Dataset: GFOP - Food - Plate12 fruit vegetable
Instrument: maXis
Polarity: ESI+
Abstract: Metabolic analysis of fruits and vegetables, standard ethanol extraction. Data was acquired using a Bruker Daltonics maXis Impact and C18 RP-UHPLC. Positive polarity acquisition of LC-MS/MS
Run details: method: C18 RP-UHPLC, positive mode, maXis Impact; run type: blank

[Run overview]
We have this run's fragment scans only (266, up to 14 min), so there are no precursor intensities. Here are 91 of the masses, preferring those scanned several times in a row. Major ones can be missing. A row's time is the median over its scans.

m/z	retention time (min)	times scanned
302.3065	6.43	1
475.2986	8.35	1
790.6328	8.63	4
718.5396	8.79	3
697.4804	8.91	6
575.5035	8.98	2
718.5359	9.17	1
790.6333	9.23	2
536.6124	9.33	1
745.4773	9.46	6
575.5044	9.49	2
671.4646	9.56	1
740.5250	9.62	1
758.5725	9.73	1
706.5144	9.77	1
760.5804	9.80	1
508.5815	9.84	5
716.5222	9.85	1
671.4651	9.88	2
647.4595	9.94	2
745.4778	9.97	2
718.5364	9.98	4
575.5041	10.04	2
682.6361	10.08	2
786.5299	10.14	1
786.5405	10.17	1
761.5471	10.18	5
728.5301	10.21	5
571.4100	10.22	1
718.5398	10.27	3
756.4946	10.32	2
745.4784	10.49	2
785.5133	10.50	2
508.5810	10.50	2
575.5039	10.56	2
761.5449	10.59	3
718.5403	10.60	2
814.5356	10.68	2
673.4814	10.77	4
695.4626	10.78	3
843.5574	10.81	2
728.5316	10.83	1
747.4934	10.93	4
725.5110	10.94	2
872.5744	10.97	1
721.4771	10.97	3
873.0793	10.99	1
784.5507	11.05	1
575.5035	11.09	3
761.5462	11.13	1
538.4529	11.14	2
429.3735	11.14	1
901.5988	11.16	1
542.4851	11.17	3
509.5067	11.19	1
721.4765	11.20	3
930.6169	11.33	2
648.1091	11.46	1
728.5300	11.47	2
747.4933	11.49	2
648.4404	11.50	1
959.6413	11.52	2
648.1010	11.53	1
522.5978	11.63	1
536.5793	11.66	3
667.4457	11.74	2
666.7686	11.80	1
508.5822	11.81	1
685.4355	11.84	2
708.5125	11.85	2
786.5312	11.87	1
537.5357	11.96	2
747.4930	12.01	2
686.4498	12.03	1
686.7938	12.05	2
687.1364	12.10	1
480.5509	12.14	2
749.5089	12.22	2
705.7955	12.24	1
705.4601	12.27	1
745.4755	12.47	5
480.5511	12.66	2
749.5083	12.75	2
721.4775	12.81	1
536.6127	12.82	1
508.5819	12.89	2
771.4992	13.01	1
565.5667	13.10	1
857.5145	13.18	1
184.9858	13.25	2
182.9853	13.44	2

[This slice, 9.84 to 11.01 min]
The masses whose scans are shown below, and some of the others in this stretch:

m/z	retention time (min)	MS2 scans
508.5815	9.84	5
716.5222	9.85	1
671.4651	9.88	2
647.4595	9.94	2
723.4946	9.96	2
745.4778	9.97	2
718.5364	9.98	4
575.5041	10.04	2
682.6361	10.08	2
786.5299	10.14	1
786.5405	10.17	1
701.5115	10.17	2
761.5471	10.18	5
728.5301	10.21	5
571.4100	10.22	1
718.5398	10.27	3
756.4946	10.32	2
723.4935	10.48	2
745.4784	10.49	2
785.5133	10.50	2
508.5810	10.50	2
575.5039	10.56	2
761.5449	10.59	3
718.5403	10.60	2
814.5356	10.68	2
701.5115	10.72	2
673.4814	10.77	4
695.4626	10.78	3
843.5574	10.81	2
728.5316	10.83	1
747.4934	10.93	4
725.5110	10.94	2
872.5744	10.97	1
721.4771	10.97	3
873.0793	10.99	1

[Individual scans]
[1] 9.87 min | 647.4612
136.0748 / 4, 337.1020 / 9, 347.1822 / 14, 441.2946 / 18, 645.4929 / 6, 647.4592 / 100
Tentative composition C42H64O3P+. This scan alone may not settle the call.

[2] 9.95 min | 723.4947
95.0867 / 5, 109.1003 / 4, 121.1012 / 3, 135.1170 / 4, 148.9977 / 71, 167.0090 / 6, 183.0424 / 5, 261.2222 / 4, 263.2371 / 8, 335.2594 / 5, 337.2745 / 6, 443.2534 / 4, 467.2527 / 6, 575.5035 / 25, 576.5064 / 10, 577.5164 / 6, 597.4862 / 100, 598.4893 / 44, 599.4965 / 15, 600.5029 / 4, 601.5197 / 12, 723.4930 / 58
Tentatively CCCCCC=CCC=CCCCCCCCC(=O)OCC(COP(=O)(O)OCC)OC(=O)CCCCCCCCCCCCCCC or a related isomer (C39H73O8P, [M+Na]+). Likely class: Glycerophospholipids.
Assigned peaks:
  723.4930 precursor
  601.5197 C37H70NaO4+
  467.2527 C23H41NaO6P+
  337.2745 C21H37O3+
  335.2594 C21H35O3+
  167.0090 C2H9NaO5P+
  148.9977 C2H7NaO4P+
  135.1170 C10H15+

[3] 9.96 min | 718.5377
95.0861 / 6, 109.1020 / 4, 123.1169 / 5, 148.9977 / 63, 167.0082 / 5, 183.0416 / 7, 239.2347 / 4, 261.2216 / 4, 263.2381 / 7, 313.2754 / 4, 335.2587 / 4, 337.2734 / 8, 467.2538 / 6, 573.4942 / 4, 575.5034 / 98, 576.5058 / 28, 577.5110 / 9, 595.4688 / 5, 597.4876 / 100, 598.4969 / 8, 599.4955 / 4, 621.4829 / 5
Tentatively 1-palmitoyl-2-linoleoyl-glycero-3-phosphoethanol, CCCCCC=CCC=CCCCCCCCC(=O)OC(COC(=O)CCCCCCCCCCCCCCC)COP(=O)(O)OCC or a related isomer (C39H73O8P, [M+NH4]+). Likely class: Glycerophospholipids.
Assigned peaks:
  621.4829 C34H70O7P+ loss of C5H7NO
  598.4969 C35H69NO4P+
  597.4876 C32H70O7P+
  595.4688 C32H68O7P+
  337.2734 C21H37O3+
  313.2754 C19H37O3+
  183.0416 C5H12O5P+
  123.1169 C9H15+
  95.0861 C7H11+

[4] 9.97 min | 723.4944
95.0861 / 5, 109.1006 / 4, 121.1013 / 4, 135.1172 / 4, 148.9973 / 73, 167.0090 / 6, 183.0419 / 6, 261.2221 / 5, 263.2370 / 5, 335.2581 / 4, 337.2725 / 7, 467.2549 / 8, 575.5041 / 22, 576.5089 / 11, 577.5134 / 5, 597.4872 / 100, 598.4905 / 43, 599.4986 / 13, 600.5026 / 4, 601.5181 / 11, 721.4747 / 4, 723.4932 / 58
Tentatively CCCCCC=CCC=CCCCCCCCC(=O)OCC(COP(=O)(O)OCC)OC(=O)CCCCCCCCCCCCCCC or a related isomer (C39H73O8P, [M+Na]+). Likely class: Glycerophospholipids.
Assigned peaks:
  723.4932 precursor
  601.5181 C37H70NaO4+
  599.4986 C37H68NaO4+
  467.2549 C23H41NaO6P+
  335.2581 C21H35O3+
  261.2221 C18H29O+
  167.0090 C2H9NaO5P+
  148.9973 C2H7NaO4P+
  121.1013 C9H13+
  109.1006 C8H13+
  95.0861 C7H11+

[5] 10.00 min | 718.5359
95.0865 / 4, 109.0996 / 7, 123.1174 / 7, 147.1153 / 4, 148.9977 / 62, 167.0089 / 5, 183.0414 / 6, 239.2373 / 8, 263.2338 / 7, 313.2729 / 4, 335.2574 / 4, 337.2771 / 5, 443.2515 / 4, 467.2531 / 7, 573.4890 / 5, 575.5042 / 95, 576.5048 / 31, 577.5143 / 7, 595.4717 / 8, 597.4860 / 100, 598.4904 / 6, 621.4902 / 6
Tentatively 1-palmitoyl-2-linoleoyl-glycero-3-phosphoethanol, CCCCCC=CCC=CCCCCCCCC(=O)OC(COC(=O)CCCCCCCCCCCCCCC)COP(=O)(O)OCC or a related isomer (C39H73O8P, [M+NH4]+). Likely class: Glycerophospholipids.
Assigned peaks:
  597.4860 C32H70O7P+
  595.4717 C32H68O7P+
  573.4890 C37H65O4+
  313.2729 C19H37O3+
  239.2373 C16H31O+
  183.0414 C5H12O5P+
  123.1174 C9H15+
  95.0865 C7H11+

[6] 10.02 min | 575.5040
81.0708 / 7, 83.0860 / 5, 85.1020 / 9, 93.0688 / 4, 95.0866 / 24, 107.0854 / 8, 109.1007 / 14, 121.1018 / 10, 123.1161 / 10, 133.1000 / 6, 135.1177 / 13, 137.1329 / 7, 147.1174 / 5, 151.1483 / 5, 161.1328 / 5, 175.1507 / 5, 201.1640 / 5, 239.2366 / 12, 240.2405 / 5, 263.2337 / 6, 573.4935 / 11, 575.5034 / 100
Ion formula C37H67O4+; adduct and structure open. Likely class: Glycerolipids.
Assigned peaks:
  239.2366 C16H31O+
  201.1640 C15H21+
  161.1328 C12H17+
  151.1483 C11H19+
  147.1174 C11H15+
  137.1329 C10H17+
  135.1177 C10H15+
  123.1161 C9H15+
  121.1018 C9H13+
  109.1007 C8H13+
  107.0854 C8H11+
  85.1020 C6H13+
  83.0860 C6H11+
  81.0708 C6H9+

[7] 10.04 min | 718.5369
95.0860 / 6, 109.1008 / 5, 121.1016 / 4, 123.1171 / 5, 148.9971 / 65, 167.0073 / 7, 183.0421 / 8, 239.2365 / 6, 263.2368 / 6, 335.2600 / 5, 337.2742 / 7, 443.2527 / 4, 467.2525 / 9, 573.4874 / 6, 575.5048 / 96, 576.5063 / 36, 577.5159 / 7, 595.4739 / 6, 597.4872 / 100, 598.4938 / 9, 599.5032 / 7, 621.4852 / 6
Tentatively 1-palmitoyl-2-linoleoyl-glycero-3-phosphoethanol, CCCCCC=CCC=CCCCCCCCC(=O)OC(COC(=O)CCCCCCCCCCCCCCC)COP(=O)(O)OCC or a related isomer (C39H73O8P, [M+NH4]+). Likely class: Glycerophospholipids.
Assigned peaks:
  621.4852 C34H70O7P+ loss of C5H7NO
  598.4938 C35H69NO4P+
  597.4872 C32H70O7P+
  577.5159 C37H69O4+
  573.4874 C37H65O4+
  337.2742 C21H37O3+
  239.2365 C16H31O+
  183.0421 C5H12O5P+
  123.1171 C9H15+
  121.1016 C9H13+
  109.1008 C8H13+
  95.0860 C7H11+

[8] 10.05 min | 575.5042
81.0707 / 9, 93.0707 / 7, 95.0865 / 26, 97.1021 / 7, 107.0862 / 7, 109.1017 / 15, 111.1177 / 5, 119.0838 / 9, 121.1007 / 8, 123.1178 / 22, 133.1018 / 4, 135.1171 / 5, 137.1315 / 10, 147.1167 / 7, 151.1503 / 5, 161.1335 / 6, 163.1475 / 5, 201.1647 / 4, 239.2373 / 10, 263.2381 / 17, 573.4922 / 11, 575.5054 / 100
Ion C37H67O4+, likely [M+H-H2O]+ of C37H68O5; structure open. Likely class: Glycerolipids.
Assigned peaks:
  239.2373 C16H31O+
  201.1647 C15H21+
  163.1475 C12H19+
  161.1335 C12H17+
  147.1167 C11H15+
  137.1315 C10H17+
  135.1171 C10H15+
  133.1018 C10H13+
  123.1178 C9H15+
  121.1007 C9H13+
  111.1177 C8H15+
  109.1017 C8H13+
  107.0862 C8H11+
  97.1021 C7H13+
  95.0865 C7H11+
  93.0707 C7H9+
  81.0707 C6H9+

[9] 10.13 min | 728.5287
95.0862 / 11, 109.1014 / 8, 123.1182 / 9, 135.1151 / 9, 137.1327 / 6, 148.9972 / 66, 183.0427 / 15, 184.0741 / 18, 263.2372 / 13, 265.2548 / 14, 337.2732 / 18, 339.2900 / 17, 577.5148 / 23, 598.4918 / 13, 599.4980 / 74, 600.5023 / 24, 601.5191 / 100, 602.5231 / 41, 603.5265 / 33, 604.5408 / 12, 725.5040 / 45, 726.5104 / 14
By mass alone: 137.1327 C10H17+, 109.1014 C8H13+, 95.0862 C7H11+.

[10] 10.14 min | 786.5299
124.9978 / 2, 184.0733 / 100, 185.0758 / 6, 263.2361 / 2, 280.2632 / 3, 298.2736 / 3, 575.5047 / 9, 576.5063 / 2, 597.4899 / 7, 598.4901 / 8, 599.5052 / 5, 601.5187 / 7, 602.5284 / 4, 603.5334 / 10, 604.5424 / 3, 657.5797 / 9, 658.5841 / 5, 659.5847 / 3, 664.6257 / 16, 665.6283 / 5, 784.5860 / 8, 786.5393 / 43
Tentatively the lipid PS 36:3 (C42H76NO10P, [M+H]+).
Assigned peaks:
  603.5334 C39H71O4+
  602.5284 C35H73NO4P+
  601.5187 C39H69O4+
  599.5052 C39H67O4+
  597.4899 C39H65O4+
  184.0733 C5H15NO4P+

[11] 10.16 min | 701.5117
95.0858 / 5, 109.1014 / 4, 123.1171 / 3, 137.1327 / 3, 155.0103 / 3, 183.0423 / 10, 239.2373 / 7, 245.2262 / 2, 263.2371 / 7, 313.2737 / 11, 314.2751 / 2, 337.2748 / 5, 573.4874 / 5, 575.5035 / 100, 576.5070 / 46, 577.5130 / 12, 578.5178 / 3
Tentatively 1-palmitoyl-2-linoleoyl-glycero-3-phosphoethanol, CCCCCC=CCC=CCCCCCCCC(=O)OC(COC(=O)CCCCCCCCCCCCCCC)COP(=O)(O)OCC or a related isomer (C39H73O8P, [M+H]+). Likely class: Glycerophospholipids.
Assigned peaks:
  573.4874 C37H65O4+
  337.2748 C21H37O3+
  313.2737 C19H37O3+
  239.2373 C16H31O+
  183.0423 C5H12O5P+
  109.1014 C8H13+
  95.0858 C7H11+

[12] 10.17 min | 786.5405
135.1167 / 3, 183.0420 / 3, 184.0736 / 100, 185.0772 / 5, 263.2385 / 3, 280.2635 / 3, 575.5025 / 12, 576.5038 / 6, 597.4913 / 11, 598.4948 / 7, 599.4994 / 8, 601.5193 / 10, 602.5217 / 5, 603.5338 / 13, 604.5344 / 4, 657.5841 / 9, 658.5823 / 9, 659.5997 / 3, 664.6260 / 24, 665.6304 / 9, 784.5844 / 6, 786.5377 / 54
Tentative composition C44H78NNaO7P+. This ion alone may not settle the call.
Assigned peaks:
  786.5377 precursor
  657.5841 C43H77O4+

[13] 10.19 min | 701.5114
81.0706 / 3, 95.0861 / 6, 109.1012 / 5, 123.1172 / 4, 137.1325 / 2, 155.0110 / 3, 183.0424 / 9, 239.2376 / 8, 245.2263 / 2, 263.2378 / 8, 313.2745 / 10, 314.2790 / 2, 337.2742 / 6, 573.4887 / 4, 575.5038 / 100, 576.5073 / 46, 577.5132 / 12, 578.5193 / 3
Tentatively 1-palmitoyl-2-linoleoyl-glycero-3-phosphoethanol, CCCCCC=CCC=CCCCCCCCC(=O)OC(COC(=O)CCCCCCCCCCCCCCC)COP(=O)(O)OCC or a related isomer (C39H73O8P, [M+H]+). Likely class: Glycerophospholipids.
Assigned peaks:
  573.4887 C37H65O4+
  337.2742 C21H37O3+
  313.2745 C19H37O3+
  239.2376 C16H31O+
  183.0424 C5H12O5P+
  109.1012 C8H13+
  95.0861 C7H11+

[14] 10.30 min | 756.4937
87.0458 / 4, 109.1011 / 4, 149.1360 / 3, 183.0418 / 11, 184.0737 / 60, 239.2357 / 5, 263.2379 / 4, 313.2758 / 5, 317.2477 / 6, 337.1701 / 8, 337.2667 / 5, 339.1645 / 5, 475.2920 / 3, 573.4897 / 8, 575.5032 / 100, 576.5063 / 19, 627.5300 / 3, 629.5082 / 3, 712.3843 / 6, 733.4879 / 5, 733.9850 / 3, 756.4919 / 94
Tentatively the lipid LPC 36:10 (C44H70NO7P, [M+H]+). This scan alone may not settle the call.
Assigned peaks:
  756.4919 precursor
  573.4897 C37H65O4+
  317.2477 C21H33O2+
  239.2357 C16H31O+
  184.0737 C5H15NO4P+
  183.0418 C5H12O5P+
  109.1011 C8H13+

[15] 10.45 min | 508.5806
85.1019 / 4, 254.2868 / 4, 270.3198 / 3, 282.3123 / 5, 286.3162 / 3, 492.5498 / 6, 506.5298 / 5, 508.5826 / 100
Ion C35H74N+, likely [M]+ of C35H74N; structure open.

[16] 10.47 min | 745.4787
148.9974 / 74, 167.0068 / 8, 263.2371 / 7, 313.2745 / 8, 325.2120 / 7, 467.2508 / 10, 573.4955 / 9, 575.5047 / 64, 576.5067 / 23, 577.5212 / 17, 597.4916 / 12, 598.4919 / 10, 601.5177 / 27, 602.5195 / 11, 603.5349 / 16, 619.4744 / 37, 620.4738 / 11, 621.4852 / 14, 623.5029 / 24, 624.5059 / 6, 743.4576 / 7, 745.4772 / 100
Ion C41H71NaO8P+, likely [M+Na]+ of C41H71O8P; structure open. Likely class: Glycerophospholipids. This scan alone may not settle the call.
Assigned peaks:
  745.4772 precursor
  623.5029 C39H68NaO4+
  621.4852 C39H66NaO4+
  603.5349 C39H71O4+
  597.4916 C39H65O4+
  577.5212 C37H69O4+
  467.2508 C23H41NaO6P+
  313.2745 C19H37O3+
  148.9974 C2H7NaO4P+

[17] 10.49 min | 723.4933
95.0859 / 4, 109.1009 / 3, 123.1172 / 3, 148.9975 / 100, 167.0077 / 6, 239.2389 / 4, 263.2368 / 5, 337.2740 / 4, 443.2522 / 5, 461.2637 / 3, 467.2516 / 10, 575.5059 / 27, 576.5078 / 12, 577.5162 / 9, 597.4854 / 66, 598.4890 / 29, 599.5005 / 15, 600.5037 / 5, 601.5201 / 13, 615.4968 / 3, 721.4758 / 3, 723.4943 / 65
Tentatively CCCCCC=CCC=CCCCCCCCC(=O)OCC(COP(=O)(O)OCC)OC(=O)CCCCCCCCCCCCCCC or a related isomer (C39H73O8P, [M+Na]+). Likely class: Glycerophospholipids.
Assigned peaks:
  723.4943 precursor
  601.5201 C37H70NaO4+
  599.5005 C37H68NaO4+
  467.2516 C23H41NaO6P+
  443.2522 C21H41NaO6P+
  167.0077 C2H9NaO5P+
  148.9975 C2H7NaO4P+

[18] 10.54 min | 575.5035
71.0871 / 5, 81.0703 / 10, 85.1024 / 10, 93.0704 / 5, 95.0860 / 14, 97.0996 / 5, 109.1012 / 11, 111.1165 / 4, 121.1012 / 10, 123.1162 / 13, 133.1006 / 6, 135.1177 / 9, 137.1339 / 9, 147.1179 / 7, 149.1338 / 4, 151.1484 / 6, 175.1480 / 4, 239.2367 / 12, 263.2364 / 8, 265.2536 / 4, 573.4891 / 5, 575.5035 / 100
Tentative composition C37H67O4+.
Assigned peaks:
  265.2536 C18H33O+
  239.2367 C16H31O+
  175.1480 C13H19+
  151.1484 C11H19+
  147.1179 C11H15+
  135.1177 C10H15+
  133.1006 C10H13+
  123.1162 C9H15+
  121.1012 C9H13+
  111.1165 C8H15+
  109.1012 C8H13+
  95.0860 C7H11+
  93.0704 C7H9+
  81.0703 C6H9+

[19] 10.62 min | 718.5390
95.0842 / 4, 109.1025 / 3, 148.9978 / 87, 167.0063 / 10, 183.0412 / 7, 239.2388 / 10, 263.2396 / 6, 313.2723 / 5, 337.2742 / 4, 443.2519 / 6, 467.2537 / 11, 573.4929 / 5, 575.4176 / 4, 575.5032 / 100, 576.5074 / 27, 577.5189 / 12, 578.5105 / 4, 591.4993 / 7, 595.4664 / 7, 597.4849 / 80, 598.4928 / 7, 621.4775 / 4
Tentatively 1-palmitoyl-2-linoleoyl-glycero-3-phosphoethanol, CCCCCC=CCC=CCCCCCCCC(=O)OC(COC(=O)CCCCCCCCCCCCCCC)COP(=O)(O)OCC or a related isomer (C39H73O8P, [M+NH4]+). Likely class: Glycerophospholipids.
Assigned peaks:
  598.4928 C35H69NO4P+
  597.4849 C32H70O7P+
  595.4664 C32H68O7P+
  591.4993 C37H67O5+
  577.5189 C37H69O4+
  313.2723 C19H37O3+
  183.0412 C5H12O5P+

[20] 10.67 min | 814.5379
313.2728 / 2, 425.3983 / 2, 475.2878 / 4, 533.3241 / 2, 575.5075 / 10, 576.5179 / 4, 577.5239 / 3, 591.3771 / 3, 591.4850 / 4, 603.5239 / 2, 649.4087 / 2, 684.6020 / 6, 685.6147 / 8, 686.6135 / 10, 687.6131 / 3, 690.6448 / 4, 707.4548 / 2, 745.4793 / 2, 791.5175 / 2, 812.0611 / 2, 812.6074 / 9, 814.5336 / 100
No confident match or formula.

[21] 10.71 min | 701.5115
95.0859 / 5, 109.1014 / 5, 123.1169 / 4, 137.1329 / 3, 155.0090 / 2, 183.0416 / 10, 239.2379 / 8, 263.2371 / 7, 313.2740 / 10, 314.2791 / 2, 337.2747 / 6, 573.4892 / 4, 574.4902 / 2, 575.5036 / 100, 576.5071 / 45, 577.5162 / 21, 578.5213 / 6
Tentatively 1-palmitoyl-2-linoleoyl-glycero-3-phosphoethanol, CCCCCC=CCC=CCCCCCCCC(=O)OC(COC(=O)CCCCCCCCCCCCCCC)COP(=O)(O)OCC or a related isomer (C39H73O8P, [M+H]+). Likely class: Glycerophospholipids.
Assigned peaks:
  577.5162 C37H69O4+
  573.4892 C37H65O4+
  337.2747 C21H37O3+
  313.2740 C19H37O3+
  239.2379 C16H31O+
  183.0416 C5H12O5P+
  109.1014 C8H13+
  95.0859 C7H11+

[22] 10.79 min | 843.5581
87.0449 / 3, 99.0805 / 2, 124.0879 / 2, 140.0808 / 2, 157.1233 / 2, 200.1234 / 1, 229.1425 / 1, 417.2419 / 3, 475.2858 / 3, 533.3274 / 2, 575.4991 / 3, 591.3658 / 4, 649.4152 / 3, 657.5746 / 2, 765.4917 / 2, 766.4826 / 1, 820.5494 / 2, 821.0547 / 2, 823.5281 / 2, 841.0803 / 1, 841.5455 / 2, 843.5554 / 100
By mass alone: 157.1233 C9H17O2+, 87.0449 C4H7O2+.

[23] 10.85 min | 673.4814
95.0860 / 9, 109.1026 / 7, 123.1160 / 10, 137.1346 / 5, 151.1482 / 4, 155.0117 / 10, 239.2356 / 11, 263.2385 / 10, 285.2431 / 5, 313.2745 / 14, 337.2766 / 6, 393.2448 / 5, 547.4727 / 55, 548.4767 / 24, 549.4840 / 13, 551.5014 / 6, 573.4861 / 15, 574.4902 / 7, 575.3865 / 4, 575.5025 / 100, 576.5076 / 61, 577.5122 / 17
Ion C37H70O8P+, likely [M+H]+ of C37H69O8P; structure open. Likely class: Glycerophospholipids.
Assigned peaks:
  576.5076 C37H68O4+•
  575.3865 C34H56O5P+
  573.4861 C37H65O4+
  551.5014 C35H67O4+
  547.4727 C35H63O4+
  313.2745 C19H37O3+
  285.2431 C17H33O3+
  239.2356 C16H31O+
  151.1482 C11H19+
  123.1160 C9H15+
  95.0860 C7H11+

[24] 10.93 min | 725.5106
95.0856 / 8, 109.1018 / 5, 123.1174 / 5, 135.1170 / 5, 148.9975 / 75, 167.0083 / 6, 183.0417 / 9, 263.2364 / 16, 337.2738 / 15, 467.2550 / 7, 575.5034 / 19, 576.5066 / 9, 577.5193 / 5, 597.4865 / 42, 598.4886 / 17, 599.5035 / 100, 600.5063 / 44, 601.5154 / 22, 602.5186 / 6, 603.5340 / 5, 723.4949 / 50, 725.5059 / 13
Ion C41H74O8P+, likely [M+H]+ of C41H73O8P; structure open. Likely class: Glycerophospholipids.
Assigned peaks:
  725.5059 precursor
  603.5340 C39H71O4+
  601.5154 C39H69O4+
  599.5035 C39H67O4+
  577.5193 C37H69O4+
  467.2550 C25H40O6P+
  337.2738 C21H37O3+
  183.0417 C5H12O5P+
  135.1170 C10H15+
  123.1174 C9H15+
  109.1018 C8H13+
  95.0856 C7H11+

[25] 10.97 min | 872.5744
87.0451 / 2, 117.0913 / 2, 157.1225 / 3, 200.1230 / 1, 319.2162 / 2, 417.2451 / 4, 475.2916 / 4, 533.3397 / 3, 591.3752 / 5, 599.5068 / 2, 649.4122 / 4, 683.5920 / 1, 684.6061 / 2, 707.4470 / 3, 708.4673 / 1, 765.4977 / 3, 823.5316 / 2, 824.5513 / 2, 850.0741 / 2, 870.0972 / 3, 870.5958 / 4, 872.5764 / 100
By mass alone: 117.0913 C6H13O2+, 87.0451 C4H7O2+.

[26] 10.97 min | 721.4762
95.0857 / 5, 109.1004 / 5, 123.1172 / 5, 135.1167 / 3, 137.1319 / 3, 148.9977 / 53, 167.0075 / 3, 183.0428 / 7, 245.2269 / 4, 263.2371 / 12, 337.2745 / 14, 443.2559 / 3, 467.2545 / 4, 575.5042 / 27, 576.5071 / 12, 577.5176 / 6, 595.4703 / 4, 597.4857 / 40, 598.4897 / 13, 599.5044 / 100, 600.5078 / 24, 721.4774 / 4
Ion C39H71NaO8P+, likely [M+Na]+ of C39H71O8P; structure open.
Assigned peaks:
  721.4774 precursor
  599.5044 C37H68NaO4+
  597.4857 C37H66NaO4+
  337.2745 C21H37O3+
  148.9977 C2H7NaO4P+
  123.1172 C9H15+
  109.1004 C8H13+
  95.0857 C7H11+

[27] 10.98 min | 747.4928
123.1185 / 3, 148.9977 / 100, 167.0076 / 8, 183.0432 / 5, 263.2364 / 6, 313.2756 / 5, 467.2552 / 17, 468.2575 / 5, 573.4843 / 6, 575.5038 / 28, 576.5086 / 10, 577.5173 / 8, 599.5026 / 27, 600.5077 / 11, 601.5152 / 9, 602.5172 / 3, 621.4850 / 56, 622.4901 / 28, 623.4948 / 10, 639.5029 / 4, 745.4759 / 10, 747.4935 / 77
Elutes with scan 24, and together they fit one molecule, C41H73O8P, as [M+H]+ there and [M+Na]+ here. Tentatively CCCCCC=CCC=CCCCCCCCC(=O)OCC(COP(=O)(O)OCC)OC(=O)CCCCCCCC=CCC=CCCCCC or a related isomer (C41H73O8P, [M+Na]+). Likely class: Glycerophospholipids.
Assigned peaks:
  747.4935 precursor
  313.2756 C19H37O3+
  183.0432 C12H7O2+
  167.0076 C2H9NaO5P+
  148.9977 C2H7NaO4P+

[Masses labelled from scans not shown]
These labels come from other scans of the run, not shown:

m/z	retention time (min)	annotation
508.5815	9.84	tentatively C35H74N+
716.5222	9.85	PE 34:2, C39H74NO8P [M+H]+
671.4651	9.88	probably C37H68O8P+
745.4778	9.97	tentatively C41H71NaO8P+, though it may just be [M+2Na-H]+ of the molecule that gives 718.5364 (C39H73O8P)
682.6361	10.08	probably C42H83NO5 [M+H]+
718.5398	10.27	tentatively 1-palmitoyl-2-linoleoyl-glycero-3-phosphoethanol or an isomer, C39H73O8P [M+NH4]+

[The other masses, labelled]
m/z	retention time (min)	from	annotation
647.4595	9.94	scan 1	tentatively C42H64O3P+
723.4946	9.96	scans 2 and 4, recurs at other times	tentatively CCCCCC=CCC=CCCCCCCCC(=O)OCC(COP(=O)(O)OCC)OC(=O)CCCCCCCCCCCCCCC or an isomer, C39H73O8P [M+Na]+ (perhaps background, or a peak's tail)
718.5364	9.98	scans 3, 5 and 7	tentatively 1-palmitoyl-2-linoleoyl-glycero-3-phosphoethanol or an isomer, C39H73O8P [M+NH4]+
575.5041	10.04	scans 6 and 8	probably C37H68O5 [M+H-H2O]+
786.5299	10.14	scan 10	tentatively PS 36:3, C42H76NO10P [M+H]+
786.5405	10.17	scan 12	tentatively C44H78NNaO7P+
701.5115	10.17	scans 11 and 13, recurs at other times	tentatively 1-palmitoyl-2-linoleoyl-glycero-3-phosphoethanol or an isomer, C39H73O8P [M+H]+ (perhaps background, or a peak's tail)
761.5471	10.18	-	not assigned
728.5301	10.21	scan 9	not assigned
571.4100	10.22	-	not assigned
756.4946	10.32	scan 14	tentatively LPC 36:10, C44H70NO7P [M+H]+
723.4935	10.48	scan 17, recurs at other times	tentatively CCCCCC=CCC=CCCCCCCCC(=O)OCC(COP(=O)(O)OCC)OC(=O)CCCCCCCCCCCCCCC or an isomer, C39H73O8P [M+Na]+ (perhaps background, or a peak's tail)
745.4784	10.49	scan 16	probably C41H71O8P [M+Na]+
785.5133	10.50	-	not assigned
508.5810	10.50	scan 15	probably C35H74N [M]+
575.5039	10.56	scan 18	tentatively C37H67O4+
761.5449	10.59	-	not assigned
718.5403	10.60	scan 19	tentatively 1-palmitoyl-2-linoleoyl-glycero-3-phosphoethanol or an isomer, C39H73O8P [M+NH4]+
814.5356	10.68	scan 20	not assigned
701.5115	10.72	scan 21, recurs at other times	tentatively 1-palmitoyl-2-linoleoyl-glycero-3-phosphoethanol or an isomer, C39H73O8P [M+H]+ (perhaps background, or a peak's tail)
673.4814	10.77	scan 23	probably C37H69O8P [M+H]+
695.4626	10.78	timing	probably [M+Na]+ of the molecule that gives 673.4814 (C37H69O8P)
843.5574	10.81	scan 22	not assigned
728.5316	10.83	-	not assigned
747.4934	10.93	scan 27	tentatively CCCCCC=CCC=CCCCCCCCC(=O)OCC(COP(=O)(O)OCC)OC(=O)CCCCCCCC=CCC=CCCCCC or an isomer, C41H73O8P [M+Na]+
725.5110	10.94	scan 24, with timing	probably [M+H]+ of the molecule that gives 747.4934 (C41H73O8P)
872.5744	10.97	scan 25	not assigned
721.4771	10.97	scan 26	probably C39H71O8P [M+Na]+
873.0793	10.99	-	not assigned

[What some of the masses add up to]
- At 10.77 min, 2 masses probably come from one molecule, C37H69O8P: 673.4814 [M+H]+ and 695.4626 [M+Na]+.
- At 10.93 min, 2 masses probably come from one molecule, tentatively CCCCCC=CCC=CCCCCCCCC(=O)OCC(COP(=O)(O)OCC)OC(=O)CCCCCCCC=CCC=CCCCCC or an isomer (C41H73O8P): 747.4934 [M+Na]+ and 725.5110 [M+H]+.